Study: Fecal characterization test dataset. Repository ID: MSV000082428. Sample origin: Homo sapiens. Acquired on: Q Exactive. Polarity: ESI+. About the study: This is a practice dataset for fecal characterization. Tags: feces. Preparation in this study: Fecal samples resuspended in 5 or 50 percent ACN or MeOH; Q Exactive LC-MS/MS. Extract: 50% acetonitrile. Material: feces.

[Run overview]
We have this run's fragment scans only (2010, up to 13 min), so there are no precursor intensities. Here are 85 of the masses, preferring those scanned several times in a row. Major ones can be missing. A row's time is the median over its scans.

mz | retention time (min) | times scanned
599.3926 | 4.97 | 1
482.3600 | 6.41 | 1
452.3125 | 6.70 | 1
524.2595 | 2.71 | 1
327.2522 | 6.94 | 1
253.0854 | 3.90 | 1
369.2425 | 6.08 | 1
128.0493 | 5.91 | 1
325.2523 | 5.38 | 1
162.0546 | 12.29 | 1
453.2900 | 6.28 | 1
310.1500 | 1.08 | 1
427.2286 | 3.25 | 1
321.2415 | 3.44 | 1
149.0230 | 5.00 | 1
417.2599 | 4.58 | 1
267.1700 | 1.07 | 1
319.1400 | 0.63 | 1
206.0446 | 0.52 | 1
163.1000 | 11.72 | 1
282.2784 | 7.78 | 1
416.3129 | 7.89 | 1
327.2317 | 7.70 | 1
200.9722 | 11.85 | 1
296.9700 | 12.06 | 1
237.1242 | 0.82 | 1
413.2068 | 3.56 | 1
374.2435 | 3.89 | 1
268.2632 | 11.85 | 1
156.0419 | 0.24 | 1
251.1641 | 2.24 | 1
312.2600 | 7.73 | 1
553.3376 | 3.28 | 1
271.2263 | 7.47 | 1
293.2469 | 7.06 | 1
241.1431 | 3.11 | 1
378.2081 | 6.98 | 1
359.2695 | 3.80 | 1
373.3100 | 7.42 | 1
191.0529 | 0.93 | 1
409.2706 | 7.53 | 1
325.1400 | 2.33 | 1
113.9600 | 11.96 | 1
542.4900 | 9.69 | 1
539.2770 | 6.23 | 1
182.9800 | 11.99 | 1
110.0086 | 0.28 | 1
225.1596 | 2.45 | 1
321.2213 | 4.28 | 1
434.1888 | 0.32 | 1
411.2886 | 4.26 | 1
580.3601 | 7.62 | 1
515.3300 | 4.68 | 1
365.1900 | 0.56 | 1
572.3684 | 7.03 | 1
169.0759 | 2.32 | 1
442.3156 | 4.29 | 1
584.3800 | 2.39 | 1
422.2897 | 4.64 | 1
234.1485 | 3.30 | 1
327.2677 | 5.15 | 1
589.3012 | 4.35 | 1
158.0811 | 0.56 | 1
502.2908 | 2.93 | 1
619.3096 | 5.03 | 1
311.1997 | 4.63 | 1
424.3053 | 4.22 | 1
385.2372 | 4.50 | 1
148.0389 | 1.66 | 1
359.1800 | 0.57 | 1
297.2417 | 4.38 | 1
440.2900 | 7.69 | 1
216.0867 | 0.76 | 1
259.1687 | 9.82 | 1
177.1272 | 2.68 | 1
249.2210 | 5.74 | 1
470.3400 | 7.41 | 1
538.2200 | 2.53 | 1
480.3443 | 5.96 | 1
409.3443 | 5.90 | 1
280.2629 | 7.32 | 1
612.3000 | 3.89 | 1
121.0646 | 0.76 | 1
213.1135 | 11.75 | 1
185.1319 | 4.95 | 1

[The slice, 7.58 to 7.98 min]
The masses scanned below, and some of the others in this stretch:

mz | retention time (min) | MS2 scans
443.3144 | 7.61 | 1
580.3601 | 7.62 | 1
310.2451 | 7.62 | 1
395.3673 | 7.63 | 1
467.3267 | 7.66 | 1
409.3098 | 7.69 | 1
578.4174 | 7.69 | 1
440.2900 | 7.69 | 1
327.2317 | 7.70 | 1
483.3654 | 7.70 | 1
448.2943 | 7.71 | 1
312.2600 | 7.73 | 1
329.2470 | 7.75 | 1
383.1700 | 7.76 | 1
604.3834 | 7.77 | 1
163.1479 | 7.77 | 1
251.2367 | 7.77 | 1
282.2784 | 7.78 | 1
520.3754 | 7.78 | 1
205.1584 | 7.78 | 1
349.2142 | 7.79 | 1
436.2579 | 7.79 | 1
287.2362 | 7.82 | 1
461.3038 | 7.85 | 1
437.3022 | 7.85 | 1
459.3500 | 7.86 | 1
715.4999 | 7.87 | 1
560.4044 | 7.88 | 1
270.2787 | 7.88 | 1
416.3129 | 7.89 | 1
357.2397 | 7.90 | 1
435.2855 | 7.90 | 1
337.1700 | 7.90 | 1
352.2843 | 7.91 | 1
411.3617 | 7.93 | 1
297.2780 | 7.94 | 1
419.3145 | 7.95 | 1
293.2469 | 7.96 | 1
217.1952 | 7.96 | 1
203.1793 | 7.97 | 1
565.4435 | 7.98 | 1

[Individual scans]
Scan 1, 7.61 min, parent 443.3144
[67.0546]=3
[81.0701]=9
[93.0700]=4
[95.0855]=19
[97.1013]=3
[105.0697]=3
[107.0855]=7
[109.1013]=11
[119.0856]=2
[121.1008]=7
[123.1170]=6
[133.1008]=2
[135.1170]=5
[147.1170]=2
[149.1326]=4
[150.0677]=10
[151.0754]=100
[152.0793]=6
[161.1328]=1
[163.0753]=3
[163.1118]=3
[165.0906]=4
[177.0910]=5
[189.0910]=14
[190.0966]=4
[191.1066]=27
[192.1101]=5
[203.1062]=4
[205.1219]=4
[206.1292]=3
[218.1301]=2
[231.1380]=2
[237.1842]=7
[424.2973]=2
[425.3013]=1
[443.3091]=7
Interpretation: C28H43O4+; most likely C28H42O4 as [M+H]+. No structure assigned. Class: Prenol lipids.
Chance of each structure for C28H42O4 [M+H]+:
CC(=CCCC1(C)CCc2c(C)c(O)cc(C)c2O1)CCC=C(C)CCCC(C)C(=O)O: 0.14
CC(=CCCC1(C)CCc2cc(O)c(C)c(C)c2O1)CCC=C(C)CCCC(C)C(=O)O (in silico): 0.10
COC(=O)C(C)CCCC(C)=CCCC(C)=CCCC1(C)CCc2cc(O)cc(C)c2O1: 0.08
COc1cc(C)c2c(c1)CCC(C)(CCC=C(C)CCC=C(C)CCCC(C)C(=O)O)O2: 0.07
something else: 0.61
Fragment ions:
81.0701: C6H9+
93.0700: C7H9+
95.0855: C7H11+
107.0855: C8H11+
109.1013: C8H13+
121.1008: C9H13+
123.1170: C9H15+
135.1170: C10H15+
151.0754: C9H11O2+
165.0906: C10H13O2+
177.0910: C11H13O2+
189.0910: C12H13O2+
191.1066: C12H15O2+
237.1842: C15H25O2+

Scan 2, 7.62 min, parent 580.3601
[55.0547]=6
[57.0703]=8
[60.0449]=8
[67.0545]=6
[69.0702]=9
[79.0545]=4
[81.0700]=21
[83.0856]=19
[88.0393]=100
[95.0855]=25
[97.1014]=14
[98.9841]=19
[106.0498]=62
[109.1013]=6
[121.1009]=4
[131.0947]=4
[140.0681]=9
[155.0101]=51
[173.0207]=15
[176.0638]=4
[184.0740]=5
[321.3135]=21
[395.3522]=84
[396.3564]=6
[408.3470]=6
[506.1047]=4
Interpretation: Tentatively the lipid LPS 22:1 (C28H54NO9P, [M+H]+).
Fragment ions:
55.0547: C4H7+
57.0703: C4H9+
60.0449: C2H6NO+
67.0545: C5H7+
69.0702: C5H9+
81.0700: C6H9+
83.0856: C6H11+
88.0393: C3H6NO2+
95.0855: C7H11+
97.1014: C7H13+
98.9841: H4O4P+
106.0498: C3H8NO3+
109.1013: C8H13+
121.1009: C9H13+
155.0101: C3H8O5P+
173.0207: C3H10O6P+
184.0740: C5H15NO4P+
395.3522: C25H47O3+
408.3470: C25H46NO3+

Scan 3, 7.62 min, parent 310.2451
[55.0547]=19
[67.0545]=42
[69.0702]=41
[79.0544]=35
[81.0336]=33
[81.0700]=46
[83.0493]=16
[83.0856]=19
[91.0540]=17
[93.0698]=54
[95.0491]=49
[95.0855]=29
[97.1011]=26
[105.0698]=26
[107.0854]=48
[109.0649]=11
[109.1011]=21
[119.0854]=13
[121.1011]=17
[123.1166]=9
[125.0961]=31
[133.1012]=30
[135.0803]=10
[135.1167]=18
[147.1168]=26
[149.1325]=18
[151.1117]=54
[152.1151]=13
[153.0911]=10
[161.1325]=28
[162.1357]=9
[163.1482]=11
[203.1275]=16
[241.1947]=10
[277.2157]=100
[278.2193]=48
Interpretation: Ion formula probably C19H33O3+. The selected precursor is its M+1 isotope peak.

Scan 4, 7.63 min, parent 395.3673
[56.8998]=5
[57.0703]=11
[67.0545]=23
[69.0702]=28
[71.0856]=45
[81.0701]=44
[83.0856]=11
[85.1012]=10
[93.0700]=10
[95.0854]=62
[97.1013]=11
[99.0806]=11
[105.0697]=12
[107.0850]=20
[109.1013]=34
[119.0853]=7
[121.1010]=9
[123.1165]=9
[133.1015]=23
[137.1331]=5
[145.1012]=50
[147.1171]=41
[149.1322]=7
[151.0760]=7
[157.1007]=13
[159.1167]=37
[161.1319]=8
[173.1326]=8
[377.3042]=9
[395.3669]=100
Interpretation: C29H47+; most likely C29H50O2 as [M+H-2H2O]+. No structure assigned. Class: Steroids and steroid derivatives.
Fragment ions:
57.0703: C4H9+
67.0545: C5H7+
69.0702: C5H9+
71.0856: C5H11+
81.0701: C6H9+
83.0856: C6H11+
85.1012: C6H13+
93.0700: C7H9+
95.0854: C7H11+
97.1013: C7H13+
105.0697: C8H9+
107.0850: C8H11+
109.1013: C8H13+
119.0853: C9H11+
121.1010: C9H13+
123.1165: C9H15+
133.1015: C10H13+
137.1331: C10H17+
145.1012: C11H13+
147.1171: C11H15+
149.1322: C11H17+
157.1007: C12H13+
159.1167: C12H15+
161.1319: C12H17+
173.1326: C13H17+
395.3669: C29H47+ precursor

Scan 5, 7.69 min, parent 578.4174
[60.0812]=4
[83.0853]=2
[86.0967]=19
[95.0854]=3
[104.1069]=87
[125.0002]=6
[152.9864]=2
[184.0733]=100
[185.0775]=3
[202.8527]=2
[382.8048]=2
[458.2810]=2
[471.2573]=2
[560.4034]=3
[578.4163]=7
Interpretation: lysophosphatidylcholine; LPC 22:1; C30H60NO7P; [M+H]+.
Fragment ions:
60.0812: C3H10N+
86.0967: C5H12N+
104.1069: C5H14NO+
125.0002: C2H6O4P+
184.0733: C5H15NO4P+
578.4163: C30H61NO7P+ precursor

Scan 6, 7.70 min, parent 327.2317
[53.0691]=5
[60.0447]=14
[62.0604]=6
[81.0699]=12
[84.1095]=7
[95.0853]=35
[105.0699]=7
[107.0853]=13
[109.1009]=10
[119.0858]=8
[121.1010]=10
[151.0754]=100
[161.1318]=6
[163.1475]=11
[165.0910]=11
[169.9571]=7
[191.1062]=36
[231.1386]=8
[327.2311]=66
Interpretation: Composition C22H31O2+; not identified further. May be an in-source fragment.
Fragment ions:
81.0699: C6H9+
95.0853: C7H11+
105.0699: C8H9+
107.0853: C8H11+
109.1009: C8H13+
119.0858: C9H11+
121.1010: C9H13+
151.0754: C9H11O2+
161.1318: C12H17+
163.1475: C12H19+
165.0910: C10H13O2+
191.1062: C12H15O2+
231.1386: C15H19O2+ (loss of C7H12)
327.2311: C22H31O2+ precursor

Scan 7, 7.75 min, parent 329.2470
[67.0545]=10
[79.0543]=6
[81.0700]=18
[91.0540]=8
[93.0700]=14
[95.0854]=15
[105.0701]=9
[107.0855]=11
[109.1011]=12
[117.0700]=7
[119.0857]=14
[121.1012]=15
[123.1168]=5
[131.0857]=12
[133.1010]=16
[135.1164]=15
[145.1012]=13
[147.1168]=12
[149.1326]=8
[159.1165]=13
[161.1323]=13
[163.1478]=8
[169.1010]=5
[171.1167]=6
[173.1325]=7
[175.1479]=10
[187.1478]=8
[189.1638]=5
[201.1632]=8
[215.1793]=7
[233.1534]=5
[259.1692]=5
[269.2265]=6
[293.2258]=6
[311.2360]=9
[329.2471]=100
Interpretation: Composition C22H33O2+; not identified further. Class: Fatty Acyls.
Fragment ions:
67.0545: C5H7+
79.0543: C6H7+
81.0700: C6H9+
91.0540: C7H7+
93.0700: C7H9+
95.0854: C7H11+
105.0701: C8H9+
107.0855: C8H11+
109.1011: C8H13+
117.0700: C9H9+
119.0857: C9H11+
121.1012: C9H13+
123.1168: C9H15+
131.0857: C10H11+
133.1010: C10H13+
135.1164: C10H15+
145.1012: C11H13+
147.1168: C11H15+
149.1326: C11H17+
159.1165: C12H15+
161.1323: C12H17+
163.1478: C12H19+
169.1010: C13H13+
171.1167: C13H15+
173.1325: C13H17+
175.1479: C13H19+
187.1478: C14H19+
189.1638: C14H21+
201.1632: C15H21+
215.1793: C16H23+
233.1534: C15H21O2+ (loss of C7H12)
259.1692: C17H23O2+ (loss of C5H10)
269.2265: C20H29+ (loss of C2H4O2)
293.2258: C22H29+ (loss of 2 H2O)
311.2360: C22H31O+ (loss of H2O)
329.2471: C22H33O2+ precursor

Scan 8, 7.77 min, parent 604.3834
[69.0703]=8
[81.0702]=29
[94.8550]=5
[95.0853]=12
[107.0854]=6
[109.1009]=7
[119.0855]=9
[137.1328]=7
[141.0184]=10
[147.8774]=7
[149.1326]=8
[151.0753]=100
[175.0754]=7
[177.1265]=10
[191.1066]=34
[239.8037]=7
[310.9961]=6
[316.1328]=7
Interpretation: C34H54NO8+; most likely C34H50O8 as [M+NH4]+. No structure assigned.
Fragment ions:
69.0703: C5H9+
81.0702: C6H9+
95.0853: C7H11+
107.0854: C8H11+
109.1009: C8H13+
119.0855: C9H11+
137.1328: C10H17+
141.0184: C6H5O4+
149.1326: C11H17+
151.0753: C9H11O2+
175.0754: C11H11O2+
177.1265: C12H17O+
191.1066: C12H15O2+
316.1328: C21H18NO2+

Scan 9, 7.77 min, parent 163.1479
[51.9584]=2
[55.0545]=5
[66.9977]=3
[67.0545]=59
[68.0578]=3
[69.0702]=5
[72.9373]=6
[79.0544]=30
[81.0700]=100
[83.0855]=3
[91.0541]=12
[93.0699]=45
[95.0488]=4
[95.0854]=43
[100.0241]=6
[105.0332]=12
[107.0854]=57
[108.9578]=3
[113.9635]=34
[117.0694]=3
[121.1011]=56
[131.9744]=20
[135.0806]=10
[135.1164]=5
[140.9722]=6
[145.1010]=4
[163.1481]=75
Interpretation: Composition C12H19+; not identified further.
Fragment ions:
55.0545: C4H7+
67.0545: C5H7+ (loss of C7H12)
69.0702: C5H9+ (loss of C7H10)
79.0544: C6H7+ (loss of C6H12)
81.0700: C6H9+ (loss of C6H10)
91.0541: C7H7+ (loss of C5H12)
93.0699: C7H9+ (loss of C5H10)
95.0854: C7H11+ (loss of C5H8)
107.0854: C8H11+ (loss of C4H8)
121.1011: C9H13+ (loss of C3H6)
135.1164: C10H15+ (loss of C2H4)
163.1481: C12H19+ precursor

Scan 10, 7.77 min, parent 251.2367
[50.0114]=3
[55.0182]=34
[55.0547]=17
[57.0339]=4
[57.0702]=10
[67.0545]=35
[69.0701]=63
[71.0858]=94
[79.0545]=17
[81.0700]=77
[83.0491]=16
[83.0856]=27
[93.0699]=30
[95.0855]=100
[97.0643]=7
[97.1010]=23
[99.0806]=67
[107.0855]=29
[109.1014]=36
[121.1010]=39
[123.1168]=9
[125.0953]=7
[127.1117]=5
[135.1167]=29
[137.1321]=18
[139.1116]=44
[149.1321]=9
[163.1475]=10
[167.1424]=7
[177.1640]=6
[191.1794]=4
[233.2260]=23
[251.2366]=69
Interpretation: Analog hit: FA 18:1 | [M+H-H2O]+ | delta -14.0157 | -CH2. That gives C17H31O+. The formula is firmer than the structure.
Fragment ions:
55.0547: C4H7+
57.0339: C3H5O+
57.0702: C4H9+
67.0545: C5H7+
69.0701: C5H9+
71.0858: C5H11+
79.0545: C6H7+
81.0700: C6H9+
83.0491: C5H7O+
83.0856: C6H11+
93.0699: C7H9+
95.0855: C7H11+
97.0643: C6H9O+
97.1010: C7H13+
99.0806: C6H11O+
107.0855: C8H11+
109.1014: C8H13+
121.1010: C9H13+
123.1168: C9H15+
125.0953: C8H13O+
135.1167: C10H15+
137.1321: C10H17+
139.1116: C9H15O+
149.1321: C11H17+
163.1475: C12H19+ (loss of C5H12O)
177.1640: C13H21+ (loss of C4H10O)
191.1794: C14H23+ (loss of C3H8O)
233.2260: C17H29+ (loss of H2O)
251.2366: C17H31O+ precursor

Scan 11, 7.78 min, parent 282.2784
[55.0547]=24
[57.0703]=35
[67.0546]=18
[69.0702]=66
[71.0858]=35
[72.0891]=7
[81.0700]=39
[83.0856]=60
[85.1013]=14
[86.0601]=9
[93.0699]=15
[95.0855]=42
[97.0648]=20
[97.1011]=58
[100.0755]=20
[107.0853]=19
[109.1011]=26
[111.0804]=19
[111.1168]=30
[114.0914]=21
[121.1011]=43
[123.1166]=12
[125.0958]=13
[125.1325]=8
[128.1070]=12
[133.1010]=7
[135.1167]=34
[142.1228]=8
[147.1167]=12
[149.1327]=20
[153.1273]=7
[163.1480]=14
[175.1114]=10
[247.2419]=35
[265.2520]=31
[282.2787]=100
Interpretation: C18H36NO+; most likely C18H35NO as [M+H]+. No structure assigned. Class: Fatty Acyls.
Fragment ions:
55.0547: C4H7+
57.0703: C4H9+
67.0546: C5H7+
69.0702: C5H9+
71.0858: C5H11+
81.0700: C6H9+
83.0856: C6H11+
85.1013: C6H13+
86.0601: C4H8NO+
93.0699: C7H9+
95.0855: C7H11+
97.0648: C6H9O+
97.1011: C7H13+
100.0755: C5H10NO+
107.0853: C8H11+
109.1011: C8H13+
111.0804: C7H11O+
111.1168: C8H15+
114.0914: C6H12NO+
121.1011: C9H13+
123.1166: C9H15+
125.0958: C8H13O+
125.1325: C9H17+
128.1070: C7H14NO+
133.1010: C10H13+
135.1167: C10H15+
142.1228: C8H16NO+
147.1167: C11H15+
149.1327: C11H17+
153.1273: C10H17O+
247.2419: C18H31+ (loss of H2O + NH3)
265.2520: C18H33O+ (loss of NH3)
282.2787: C18H36NO+ precursor

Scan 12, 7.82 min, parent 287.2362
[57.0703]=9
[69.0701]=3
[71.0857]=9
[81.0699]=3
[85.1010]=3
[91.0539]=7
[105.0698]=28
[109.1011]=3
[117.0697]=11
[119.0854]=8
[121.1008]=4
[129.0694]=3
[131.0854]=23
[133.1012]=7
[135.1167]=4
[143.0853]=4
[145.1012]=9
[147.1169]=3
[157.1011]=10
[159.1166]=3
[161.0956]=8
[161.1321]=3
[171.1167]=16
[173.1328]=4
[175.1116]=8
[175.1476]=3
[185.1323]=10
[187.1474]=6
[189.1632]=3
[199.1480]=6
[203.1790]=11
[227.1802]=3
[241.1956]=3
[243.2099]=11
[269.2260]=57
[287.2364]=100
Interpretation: Composition C20H31O+; not identified further.
Fragment ions:
57.0703: C4H9+
69.0701: C5H9+
71.0857: C5H11+
81.0699: C6H9+
85.1010: C6H13+
91.0539: C7H7+
105.0698: C8H9+
109.1011: C8H13+
117.0697: C9H9+
119.0854: C9H11+
121.1008: C9H13+
129.0694: C10H9+
131.0854: C10H11+
133.1012: C10H13+
135.1167: C10H15+
143.0853: C11H11+
145.1012: C11H13+
147.1169: C11H15+
157.1011: C12H13+
159.1166: C12H15+
161.0956: C11H13O+
161.1321: C12H17+
171.1167: C13H15+
173.1328: C13H17+
175.1116: C12H15O+
175.1476: C13H19+
185.1323: C14H17+
187.1474: C14H19+
189.1632: C14H21+ (loss of C6H10O)
199.1480: C15H19+ (loss of C5H12O)
203.1790: C15H23+ (loss of C5H8O)
227.1802: C17H23+ (loss of C3H8O)
241.1956: C18H25+ (loss of C2H6O)
243.2099: C18H27+ (loss of C2H4O)
269.2260: C20H29+ (loss of H2O)
287.2364: C20H31O+ precursor

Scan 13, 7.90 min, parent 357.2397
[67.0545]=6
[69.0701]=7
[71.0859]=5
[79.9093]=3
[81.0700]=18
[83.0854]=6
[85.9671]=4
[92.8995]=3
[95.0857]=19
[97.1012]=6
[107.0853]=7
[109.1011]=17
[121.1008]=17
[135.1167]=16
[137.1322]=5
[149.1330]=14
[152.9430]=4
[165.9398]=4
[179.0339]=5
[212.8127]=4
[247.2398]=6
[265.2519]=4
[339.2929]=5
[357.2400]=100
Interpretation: Composition C21H34NaO3+; not identified further. Another ion of the same compound would help confirm this.
Fragment ions:
67.0545: C5H7+
69.0701: C5H9+
71.0859: C5H11+
81.0700: C6H9+
83.0854: C6H11+
95.0857: C7H11+
97.1012: C7H13+
107.0853: C8H11+
109.1011: C8H13+
121.1008: C9H13+
135.1167: C10H15+
137.1322: C10H17+
149.1330: C11H17+
265.2519: C18H33O+ (loss of C3HNaO2)
357.2400: C21H34NaO3+ precursor

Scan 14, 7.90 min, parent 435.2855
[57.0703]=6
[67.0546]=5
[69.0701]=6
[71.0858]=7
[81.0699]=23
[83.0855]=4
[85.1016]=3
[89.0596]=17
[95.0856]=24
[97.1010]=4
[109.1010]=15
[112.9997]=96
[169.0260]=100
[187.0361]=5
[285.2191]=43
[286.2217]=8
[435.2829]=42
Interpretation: C22H44O6P+; most likely C22H43O6P as [M+H]+. No structure assigned.
Chance of each structure for C22H43O6P [M+H]+:
CCCCCCCCC=CCCCCCCC=COCC(O)COP(=O)(O)OC (in silico): 0.15
something else: 0.85
Fragment ions:
57.0703: C4H9+
67.0546: C5H7+
69.0701: C5H9+
71.0858: C5H11+
81.0699: C6H9+
83.0855: C6H11+
95.0856: C7H11+
97.1010: C7H13+
109.1010: C8H13+
112.9997: CH6O4P+
169.0260: C4H10O5P+
187.0361: C4H12O6P+
435.2829: C22H44O6P+ precursor

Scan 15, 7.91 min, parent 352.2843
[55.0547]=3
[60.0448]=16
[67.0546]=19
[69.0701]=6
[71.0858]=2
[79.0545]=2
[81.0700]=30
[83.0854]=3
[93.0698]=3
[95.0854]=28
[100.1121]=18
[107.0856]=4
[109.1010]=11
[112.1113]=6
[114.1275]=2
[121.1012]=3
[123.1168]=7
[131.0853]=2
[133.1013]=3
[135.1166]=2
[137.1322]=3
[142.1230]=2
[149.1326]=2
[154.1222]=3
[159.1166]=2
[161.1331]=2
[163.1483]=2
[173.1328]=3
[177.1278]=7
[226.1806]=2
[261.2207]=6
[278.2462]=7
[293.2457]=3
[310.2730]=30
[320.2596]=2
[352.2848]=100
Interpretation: Composition C21H38NO3+; not identified further. Class: Fatty Acyls.
Fragment ions:
55.0547: C4H7+
60.0448: C2H6NO+
67.0546: C5H7+
69.0701: C5H9+
71.0858: C5H11+
79.0545: C6H7+
81.0700: C6H9+
83.0854: C6H11+
93.0698: C7H9+
95.0854: C7H11+
100.1121: C6H14N+
107.0856: C8H11+
109.1010: C8H13+
112.1113: C7H14N+
114.1275: C7H16N+
121.1012: C9H13+
123.1168: C9H15+
131.0853: C10H11+
133.1013: C10H13+
135.1166: C10H15+
137.1322: C10H17+
142.1230: C8H16NO+
149.1326: C11H17+
154.1222: C9H16NO+
159.1166: C12H15+
161.1331: C12H17+
163.1483: C12H19+
173.1328: C13H17+
177.1278: C12H17O+
226.1806: C13H24NO2+
261.2207: C18H29O+ (loss of C3H9NO2)
310.2730: C19H36NO2+ (loss of C2H2O)
320.2596: C20H34NO2+ (loss of CH4O)
352.2848: C21H38NO3+ precursor

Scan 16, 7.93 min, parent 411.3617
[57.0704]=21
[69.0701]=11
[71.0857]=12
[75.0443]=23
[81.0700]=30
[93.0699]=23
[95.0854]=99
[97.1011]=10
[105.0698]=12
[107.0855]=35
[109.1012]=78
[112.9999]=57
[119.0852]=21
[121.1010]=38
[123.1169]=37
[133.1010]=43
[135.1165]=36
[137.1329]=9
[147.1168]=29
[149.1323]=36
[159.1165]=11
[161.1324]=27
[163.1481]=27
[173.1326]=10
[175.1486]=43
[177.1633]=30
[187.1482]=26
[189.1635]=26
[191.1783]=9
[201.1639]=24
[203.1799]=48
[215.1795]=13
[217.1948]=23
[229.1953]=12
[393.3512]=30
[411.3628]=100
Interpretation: Composition C29H47O+; not identified further. Class: Prenol lipids.
Fragment ions:
57.0704: C4H9+
69.0701: C5H9+
71.0857: C5H11+
81.0700: C6H9+
93.0699: C7H9+
95.0854: C7H11+
97.1011: C7H13+
105.0698: C8H9+
107.0855: C8H11+
109.1012: C8H13+
119.0852: C9H11+
121.1010: C9H13+
123.1169: C9H15+
133.1010: C10H13+
135.1165: C10H15+
137.1329: C10H17+
147.1168: C11H15+
149.1323: C11H17+
159.1165: C12H15+
161.1324: C12H17+
163.1481: C12H19+
173.1326: C13H17+
175.1486: C13H19+
177.1633: C13H21+
187.1482: C14H19+
189.1635: C14H21+
201.1639: C15H21+
203.1799: C15H23+
215.1795: C16H23+
217.1948: C16H25+
229.1953: C17H25+
393.3512: C29H45+ (loss of H2O)
411.3628: C29H47O+ precursor

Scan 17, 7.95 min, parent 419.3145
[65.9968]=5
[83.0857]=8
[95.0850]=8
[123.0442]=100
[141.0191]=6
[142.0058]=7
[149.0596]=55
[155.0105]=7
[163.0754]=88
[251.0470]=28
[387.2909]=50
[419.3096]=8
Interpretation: Composition C26H43O4+; not identified further.
Fragment ions:
83.0857: C6H11+
95.0850: C7H11+
123.0442: C7H7O2+
141.0191: C6H5O4+
149.0596: C9H9O2+
163.0754: C10H11O2+
387.2909: C25H39O3+ (loss of CH4O)

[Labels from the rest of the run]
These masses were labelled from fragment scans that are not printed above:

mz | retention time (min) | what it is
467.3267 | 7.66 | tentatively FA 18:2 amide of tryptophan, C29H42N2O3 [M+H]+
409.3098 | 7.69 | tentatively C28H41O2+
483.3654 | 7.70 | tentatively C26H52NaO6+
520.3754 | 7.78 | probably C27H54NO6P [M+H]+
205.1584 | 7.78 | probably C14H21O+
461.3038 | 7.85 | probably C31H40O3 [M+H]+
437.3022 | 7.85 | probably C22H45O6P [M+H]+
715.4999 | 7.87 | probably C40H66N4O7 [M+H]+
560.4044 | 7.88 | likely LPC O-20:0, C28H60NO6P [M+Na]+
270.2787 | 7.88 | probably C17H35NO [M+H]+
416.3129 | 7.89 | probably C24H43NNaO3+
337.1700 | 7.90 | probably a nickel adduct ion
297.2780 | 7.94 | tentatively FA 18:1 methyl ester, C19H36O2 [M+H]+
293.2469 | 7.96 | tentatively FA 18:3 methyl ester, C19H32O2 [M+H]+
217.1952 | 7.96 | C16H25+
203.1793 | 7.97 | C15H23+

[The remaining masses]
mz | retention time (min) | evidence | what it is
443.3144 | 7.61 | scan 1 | probably C28H42O4 [M+H]+
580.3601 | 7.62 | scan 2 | tentatively LPS 22:1, C28H54NO9P [M+H]+
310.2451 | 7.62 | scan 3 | perhaps an isotope peak of C19H33O3+
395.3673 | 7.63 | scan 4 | probably C29H50O2 [M+H-2H2O]+
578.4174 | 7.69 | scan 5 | LPC 22:1, C30H60NO7P [M+H]+
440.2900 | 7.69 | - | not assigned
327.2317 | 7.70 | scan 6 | C22H31O2+
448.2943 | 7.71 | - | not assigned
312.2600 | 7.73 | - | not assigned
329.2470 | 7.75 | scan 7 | C22H33O2+
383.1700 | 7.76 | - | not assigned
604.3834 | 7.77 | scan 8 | probably C34H50O8 [M+NH4]+
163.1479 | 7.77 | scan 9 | C12H19+
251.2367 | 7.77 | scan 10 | C17H31O+
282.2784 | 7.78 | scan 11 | probably C18H35NO [M+H]+
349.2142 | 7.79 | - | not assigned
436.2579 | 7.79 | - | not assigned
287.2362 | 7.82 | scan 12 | C20H31O+
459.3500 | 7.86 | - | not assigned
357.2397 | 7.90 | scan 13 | probably C21H34NaO3+
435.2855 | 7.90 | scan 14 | probably C22H43O6P [M+H]+
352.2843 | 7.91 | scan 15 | C21H38NO3+
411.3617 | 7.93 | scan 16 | C29H47O+
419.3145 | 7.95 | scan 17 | C26H43O4+
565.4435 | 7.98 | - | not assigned